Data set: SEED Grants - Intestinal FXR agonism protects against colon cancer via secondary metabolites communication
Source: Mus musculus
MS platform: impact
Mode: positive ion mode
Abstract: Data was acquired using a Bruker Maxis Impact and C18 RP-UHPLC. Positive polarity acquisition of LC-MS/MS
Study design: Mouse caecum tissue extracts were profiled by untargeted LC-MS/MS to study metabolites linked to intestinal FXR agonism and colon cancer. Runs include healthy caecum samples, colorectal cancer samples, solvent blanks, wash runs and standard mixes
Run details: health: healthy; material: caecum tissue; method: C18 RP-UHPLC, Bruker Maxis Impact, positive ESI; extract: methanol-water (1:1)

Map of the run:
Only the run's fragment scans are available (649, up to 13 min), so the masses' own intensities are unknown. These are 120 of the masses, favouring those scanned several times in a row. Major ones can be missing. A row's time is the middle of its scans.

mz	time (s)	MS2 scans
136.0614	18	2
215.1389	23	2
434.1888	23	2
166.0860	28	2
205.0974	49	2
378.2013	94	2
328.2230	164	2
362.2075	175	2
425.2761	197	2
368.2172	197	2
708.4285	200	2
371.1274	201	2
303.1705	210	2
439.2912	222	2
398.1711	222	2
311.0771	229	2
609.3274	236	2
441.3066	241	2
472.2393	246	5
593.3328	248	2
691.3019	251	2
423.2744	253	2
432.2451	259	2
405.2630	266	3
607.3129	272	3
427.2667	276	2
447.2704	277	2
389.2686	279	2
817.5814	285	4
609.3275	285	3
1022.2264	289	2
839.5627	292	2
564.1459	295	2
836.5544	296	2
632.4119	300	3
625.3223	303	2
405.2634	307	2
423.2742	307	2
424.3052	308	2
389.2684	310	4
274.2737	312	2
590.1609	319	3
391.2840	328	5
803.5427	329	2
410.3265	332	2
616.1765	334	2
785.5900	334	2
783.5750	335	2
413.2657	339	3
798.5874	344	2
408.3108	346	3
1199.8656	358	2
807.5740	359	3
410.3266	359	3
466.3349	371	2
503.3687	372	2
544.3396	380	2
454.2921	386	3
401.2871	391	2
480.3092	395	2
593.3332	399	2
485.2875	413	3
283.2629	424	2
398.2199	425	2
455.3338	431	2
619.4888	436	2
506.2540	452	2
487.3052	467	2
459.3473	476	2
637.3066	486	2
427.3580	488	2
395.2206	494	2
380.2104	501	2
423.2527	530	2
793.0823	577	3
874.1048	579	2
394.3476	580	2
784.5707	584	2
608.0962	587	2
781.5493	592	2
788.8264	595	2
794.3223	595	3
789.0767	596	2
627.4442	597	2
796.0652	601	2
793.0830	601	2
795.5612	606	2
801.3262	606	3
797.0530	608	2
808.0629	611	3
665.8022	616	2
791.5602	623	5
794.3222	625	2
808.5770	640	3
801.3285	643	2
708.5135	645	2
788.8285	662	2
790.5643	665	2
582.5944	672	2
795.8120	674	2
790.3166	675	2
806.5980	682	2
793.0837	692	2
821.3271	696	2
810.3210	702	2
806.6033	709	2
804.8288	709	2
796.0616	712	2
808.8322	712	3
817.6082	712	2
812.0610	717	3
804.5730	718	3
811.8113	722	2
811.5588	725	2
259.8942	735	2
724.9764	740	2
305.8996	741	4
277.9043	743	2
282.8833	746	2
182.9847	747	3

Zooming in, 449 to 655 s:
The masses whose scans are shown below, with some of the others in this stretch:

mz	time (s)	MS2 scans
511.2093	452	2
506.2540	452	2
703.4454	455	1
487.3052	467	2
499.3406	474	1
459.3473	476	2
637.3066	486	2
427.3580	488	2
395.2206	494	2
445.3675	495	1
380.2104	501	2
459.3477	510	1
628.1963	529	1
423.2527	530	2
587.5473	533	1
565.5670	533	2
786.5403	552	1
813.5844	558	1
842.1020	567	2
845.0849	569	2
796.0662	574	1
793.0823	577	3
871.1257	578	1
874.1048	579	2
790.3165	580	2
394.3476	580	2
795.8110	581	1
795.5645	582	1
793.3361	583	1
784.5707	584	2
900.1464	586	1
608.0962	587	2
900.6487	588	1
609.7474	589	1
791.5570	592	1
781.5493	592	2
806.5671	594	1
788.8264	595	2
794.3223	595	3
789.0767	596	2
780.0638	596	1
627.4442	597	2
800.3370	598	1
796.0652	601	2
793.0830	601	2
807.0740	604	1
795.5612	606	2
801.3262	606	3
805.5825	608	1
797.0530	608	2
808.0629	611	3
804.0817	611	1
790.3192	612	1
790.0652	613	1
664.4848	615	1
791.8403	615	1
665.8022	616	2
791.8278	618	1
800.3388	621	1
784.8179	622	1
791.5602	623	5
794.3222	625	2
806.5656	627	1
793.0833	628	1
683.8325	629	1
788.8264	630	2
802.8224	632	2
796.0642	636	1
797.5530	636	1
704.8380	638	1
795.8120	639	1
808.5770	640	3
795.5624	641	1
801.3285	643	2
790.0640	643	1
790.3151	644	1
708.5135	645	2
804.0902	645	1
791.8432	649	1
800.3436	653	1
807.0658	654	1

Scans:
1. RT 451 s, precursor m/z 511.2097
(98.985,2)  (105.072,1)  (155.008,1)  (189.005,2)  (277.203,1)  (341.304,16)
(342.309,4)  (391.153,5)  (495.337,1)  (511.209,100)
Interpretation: Best ion formula, uncertain: C30H32NaO6+. This ion alone may not settle the call.

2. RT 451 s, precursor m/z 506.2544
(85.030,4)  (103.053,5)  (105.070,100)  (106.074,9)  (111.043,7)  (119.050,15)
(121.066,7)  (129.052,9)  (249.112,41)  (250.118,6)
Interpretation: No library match. Formula: undetermined. By mass alone: 111.043 C6H7O2+, 105.070 C8H9+.

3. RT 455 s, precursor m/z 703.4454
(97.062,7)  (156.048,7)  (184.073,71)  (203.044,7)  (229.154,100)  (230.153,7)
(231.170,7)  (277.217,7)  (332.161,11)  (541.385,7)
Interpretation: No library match. Formula: undetermined.

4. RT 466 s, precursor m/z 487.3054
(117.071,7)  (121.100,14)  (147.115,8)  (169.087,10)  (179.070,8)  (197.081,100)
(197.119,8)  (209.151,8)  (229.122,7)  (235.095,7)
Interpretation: Ion formula C29H43O6+; adduct and structure open. This scan alone may not settle the call. Estimated probability 0.96.

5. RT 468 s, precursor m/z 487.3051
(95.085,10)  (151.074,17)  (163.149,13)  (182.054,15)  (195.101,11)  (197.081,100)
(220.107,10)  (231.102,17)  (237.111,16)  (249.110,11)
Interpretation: Ion formula C29H43O6+; adduct and structure open. Estimated probability 0.95.

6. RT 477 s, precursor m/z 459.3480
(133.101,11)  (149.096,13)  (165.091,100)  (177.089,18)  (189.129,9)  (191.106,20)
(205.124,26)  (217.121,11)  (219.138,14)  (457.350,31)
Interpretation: Ion formula C29H47O4+; adduct and structure open. This scan alone may not settle the call. Estimated probability 0.94.

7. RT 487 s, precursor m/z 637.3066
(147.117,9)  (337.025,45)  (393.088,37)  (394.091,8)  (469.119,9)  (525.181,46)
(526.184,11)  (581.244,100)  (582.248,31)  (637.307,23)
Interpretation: Best ion formula, uncertain: C33H51O8P2+.

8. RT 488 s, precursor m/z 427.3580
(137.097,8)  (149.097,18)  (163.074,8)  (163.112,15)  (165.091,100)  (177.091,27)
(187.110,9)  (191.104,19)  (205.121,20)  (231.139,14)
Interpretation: Likely formula C29H46O2 ([M+H]+, ion C29H47O2+). This scan alone may not settle the call. Estimated probability 0.78.

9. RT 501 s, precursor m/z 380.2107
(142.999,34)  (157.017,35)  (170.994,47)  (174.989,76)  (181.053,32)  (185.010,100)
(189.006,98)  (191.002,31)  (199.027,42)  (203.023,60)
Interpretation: Likely metal adduct ion. Estimated probability 0.60.

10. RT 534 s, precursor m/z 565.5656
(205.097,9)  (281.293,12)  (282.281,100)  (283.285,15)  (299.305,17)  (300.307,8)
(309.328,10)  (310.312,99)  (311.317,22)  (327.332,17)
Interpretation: Ion formula C36H73N2O2+; adduct and structure open. This scan alone may not settle the call.

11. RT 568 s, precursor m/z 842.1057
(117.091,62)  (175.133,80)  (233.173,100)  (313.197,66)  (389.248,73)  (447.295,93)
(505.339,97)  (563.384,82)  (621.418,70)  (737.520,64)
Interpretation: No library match. Formula: undetermined. By mass alone: 117.091 C6H13O2+.

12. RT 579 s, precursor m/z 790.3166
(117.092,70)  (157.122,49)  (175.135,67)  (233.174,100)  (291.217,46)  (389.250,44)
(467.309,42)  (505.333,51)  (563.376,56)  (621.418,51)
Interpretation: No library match. Formula: undetermined. By mass alone: 157.122 C9H17O2+.

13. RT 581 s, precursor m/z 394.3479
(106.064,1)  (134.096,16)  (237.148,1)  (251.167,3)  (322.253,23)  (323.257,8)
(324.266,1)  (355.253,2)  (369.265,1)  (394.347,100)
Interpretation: Likely DODPA, CC(C)(C)CC(C)(C)c1ccc(Nc2ccc(C(C)(C)CC(C)(C)C)cc2)cc1 (C28H43N, [M+H]+). This scan alone may not settle the call. Estimated probability 0.70.
Possible structures for C28H43N [M+H]+ (probability):
DODPA, CC(C)(C)CC(C)(C)c1ccc(Nc2ccc(C(C)(C)CC(C)(C)C)cc2)cc1, p=0.70
CCC(C)CC(C)(C)c1ccc(Nc2ccc(C(C)(C)CC(C)(C)C)cc2)cc1, p=0.04
something else, p=0.26

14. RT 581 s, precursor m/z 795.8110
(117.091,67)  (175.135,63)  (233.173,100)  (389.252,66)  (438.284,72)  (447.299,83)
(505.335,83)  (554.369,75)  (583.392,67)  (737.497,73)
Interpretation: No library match. Formula: undetermined. By mass alone: 117.091 C6H13O2+.

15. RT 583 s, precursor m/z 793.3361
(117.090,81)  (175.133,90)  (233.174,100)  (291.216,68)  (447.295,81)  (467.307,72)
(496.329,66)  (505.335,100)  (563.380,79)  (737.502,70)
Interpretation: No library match. Formula: undetermined. By mass alone: 117.090 C6H13O2+.

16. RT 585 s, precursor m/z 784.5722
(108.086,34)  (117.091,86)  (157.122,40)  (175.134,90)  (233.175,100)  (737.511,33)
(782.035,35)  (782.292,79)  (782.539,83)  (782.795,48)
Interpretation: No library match. Formula: undetermined. By mass alone: 157.122 C9H17O2+, 117.091 C6H13O2+.

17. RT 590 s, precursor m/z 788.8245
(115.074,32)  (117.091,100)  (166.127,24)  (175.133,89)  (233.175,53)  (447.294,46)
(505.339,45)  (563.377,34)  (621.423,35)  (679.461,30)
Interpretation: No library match. Formula: undetermined.

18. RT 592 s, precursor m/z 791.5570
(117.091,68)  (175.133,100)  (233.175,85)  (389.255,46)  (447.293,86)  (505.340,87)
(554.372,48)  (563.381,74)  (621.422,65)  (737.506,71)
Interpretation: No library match. Formula: undetermined. By mass alone: 117.091 C6H13O2+.

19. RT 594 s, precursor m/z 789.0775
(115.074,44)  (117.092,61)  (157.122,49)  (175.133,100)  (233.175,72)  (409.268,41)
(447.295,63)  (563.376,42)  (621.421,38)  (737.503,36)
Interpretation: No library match. Formula: undetermined. By mass alone: 157.122 C9H17O2+.

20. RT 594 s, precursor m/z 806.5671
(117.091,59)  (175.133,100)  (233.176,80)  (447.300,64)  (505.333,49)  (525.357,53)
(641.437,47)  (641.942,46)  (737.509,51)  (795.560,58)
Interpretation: Best ion formula, uncertain: C46H81NO8P+. This scan alone may not settle the call.

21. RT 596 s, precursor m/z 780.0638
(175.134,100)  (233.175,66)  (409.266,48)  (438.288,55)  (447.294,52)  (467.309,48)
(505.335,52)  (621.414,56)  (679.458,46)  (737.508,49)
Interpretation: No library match. Formula: undetermined.

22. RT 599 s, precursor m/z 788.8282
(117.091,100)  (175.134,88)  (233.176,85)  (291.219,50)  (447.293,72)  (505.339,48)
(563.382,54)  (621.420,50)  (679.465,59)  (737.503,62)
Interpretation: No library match. Formula: undetermined. By mass alone: 117.091 C6H13O2+.

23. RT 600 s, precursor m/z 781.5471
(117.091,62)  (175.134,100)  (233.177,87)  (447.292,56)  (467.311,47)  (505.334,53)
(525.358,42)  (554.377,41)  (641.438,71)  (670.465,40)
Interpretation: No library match. Formula: undetermined. By mass alone: 117.091 C6H13O2+.

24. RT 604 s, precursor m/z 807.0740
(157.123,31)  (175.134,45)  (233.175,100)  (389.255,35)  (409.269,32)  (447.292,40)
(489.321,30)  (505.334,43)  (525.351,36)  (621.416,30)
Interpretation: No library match. Formula: undetermined.

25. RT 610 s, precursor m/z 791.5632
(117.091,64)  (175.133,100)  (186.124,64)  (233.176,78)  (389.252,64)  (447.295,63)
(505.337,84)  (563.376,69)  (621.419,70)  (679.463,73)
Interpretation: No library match. Formula: undetermined. By mass alone: 117.091 C6H13O2+.

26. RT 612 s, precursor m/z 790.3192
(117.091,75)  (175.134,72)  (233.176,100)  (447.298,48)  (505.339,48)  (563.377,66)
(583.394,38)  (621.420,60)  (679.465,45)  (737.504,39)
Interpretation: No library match. Formula: undetermined. By mass alone: 117.091 C6H13O2+.

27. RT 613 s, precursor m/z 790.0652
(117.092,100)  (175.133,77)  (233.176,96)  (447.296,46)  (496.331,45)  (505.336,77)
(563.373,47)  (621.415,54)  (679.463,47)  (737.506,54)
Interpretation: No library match. Formula: undetermined.

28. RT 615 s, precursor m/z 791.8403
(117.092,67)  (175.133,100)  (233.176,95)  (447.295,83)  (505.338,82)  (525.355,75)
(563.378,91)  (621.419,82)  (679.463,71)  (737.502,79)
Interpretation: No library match. Formula: undetermined.

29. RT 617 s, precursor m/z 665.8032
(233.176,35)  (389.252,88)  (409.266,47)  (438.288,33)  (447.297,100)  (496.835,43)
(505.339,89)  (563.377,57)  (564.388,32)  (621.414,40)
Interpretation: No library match. Formula: undetermined.

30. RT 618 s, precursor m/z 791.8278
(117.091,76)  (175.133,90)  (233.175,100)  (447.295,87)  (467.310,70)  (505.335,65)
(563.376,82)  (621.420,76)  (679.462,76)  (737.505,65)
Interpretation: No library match. Formula: undetermined. By mass alone: 117.091 C6H13O2+.

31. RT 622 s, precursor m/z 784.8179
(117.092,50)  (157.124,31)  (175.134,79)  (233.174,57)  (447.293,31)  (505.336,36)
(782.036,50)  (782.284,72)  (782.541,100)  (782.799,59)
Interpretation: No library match. Formula: undetermined.

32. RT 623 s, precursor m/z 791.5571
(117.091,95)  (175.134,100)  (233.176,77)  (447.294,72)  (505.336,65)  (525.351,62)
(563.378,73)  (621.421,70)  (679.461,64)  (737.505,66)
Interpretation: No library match. Formula: undetermined. By mass alone: 117.091 C6H13O2+.

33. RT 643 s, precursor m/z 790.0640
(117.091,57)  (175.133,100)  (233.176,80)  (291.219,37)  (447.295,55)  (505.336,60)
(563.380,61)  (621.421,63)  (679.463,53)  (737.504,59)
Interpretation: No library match. Formula: undetermined. By mass alone: 117.091 C6H13O2+.

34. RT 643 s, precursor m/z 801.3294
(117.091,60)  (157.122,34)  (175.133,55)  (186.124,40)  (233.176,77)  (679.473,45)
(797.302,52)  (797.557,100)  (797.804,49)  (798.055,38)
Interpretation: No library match. Formula: undetermined. By mass alone: 157.122 C9H17O2+, 117.091 C6H13O2+.

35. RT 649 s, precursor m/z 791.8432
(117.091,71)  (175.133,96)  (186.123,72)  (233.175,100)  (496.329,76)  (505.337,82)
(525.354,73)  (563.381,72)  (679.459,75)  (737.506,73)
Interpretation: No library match. Formula: undetermined. By mass alone: 117.091 C6H13O2+.

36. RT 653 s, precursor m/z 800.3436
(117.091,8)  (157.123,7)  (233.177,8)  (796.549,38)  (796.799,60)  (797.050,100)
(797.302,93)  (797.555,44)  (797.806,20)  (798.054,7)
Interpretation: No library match. Formula: undetermined. By mass alone: 117.091 C6H13O2+.

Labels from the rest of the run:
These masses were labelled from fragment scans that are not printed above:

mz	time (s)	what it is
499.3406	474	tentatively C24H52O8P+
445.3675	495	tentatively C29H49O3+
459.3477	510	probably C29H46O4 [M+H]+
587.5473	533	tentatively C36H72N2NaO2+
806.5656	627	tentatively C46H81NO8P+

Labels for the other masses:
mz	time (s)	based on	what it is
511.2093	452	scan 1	tentatively C30H32NaO6+
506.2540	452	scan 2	unlabelled
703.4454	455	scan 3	unlabelled
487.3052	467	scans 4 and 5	probably C29H43O6+
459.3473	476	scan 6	probably C29H47O4+
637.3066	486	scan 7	tentatively C33H51O8P2+
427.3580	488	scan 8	probably C29H46O2 [M+H]+
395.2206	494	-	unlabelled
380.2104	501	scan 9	probably a metal adduct ion
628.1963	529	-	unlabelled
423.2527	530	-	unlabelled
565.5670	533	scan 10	probably C36H73N2O2+
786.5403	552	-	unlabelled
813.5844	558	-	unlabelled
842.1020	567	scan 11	unlabelled
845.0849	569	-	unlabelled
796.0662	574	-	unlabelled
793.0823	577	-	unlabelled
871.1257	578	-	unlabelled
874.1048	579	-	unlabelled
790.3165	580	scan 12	unlabelled
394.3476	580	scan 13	likely DODPA, C28H43N [M+H]+, usually a lab contaminant
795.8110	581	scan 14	unlabelled
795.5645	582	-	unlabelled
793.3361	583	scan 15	unlabelled
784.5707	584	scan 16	unlabelled
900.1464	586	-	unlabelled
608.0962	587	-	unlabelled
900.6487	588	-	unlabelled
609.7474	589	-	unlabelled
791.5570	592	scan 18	unlabelled
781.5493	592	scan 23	unlabelled
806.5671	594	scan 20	tentatively C46H81NO8P+
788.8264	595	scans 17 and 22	unlabelled
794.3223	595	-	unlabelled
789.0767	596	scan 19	unlabelled
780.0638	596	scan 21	unlabelled
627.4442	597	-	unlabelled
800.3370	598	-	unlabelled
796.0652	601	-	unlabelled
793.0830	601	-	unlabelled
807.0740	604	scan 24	unlabelled
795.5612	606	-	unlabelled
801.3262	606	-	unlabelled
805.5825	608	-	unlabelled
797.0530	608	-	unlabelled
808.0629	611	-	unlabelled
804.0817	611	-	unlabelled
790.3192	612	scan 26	unlabelled
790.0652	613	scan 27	unlabelled
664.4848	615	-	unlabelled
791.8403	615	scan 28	unlabelled
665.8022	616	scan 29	unlabelled
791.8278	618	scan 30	unlabelled
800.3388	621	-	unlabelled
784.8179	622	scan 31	unlabelled
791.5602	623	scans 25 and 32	unlabelled
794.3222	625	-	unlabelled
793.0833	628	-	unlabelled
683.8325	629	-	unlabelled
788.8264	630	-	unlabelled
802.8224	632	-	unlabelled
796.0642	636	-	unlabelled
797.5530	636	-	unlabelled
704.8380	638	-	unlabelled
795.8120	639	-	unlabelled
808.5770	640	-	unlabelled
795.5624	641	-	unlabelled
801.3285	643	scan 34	unlabelled
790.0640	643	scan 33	unlabelled
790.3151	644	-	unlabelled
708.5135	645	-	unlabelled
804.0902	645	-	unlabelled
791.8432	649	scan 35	unlabelled
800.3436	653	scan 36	unlabelled
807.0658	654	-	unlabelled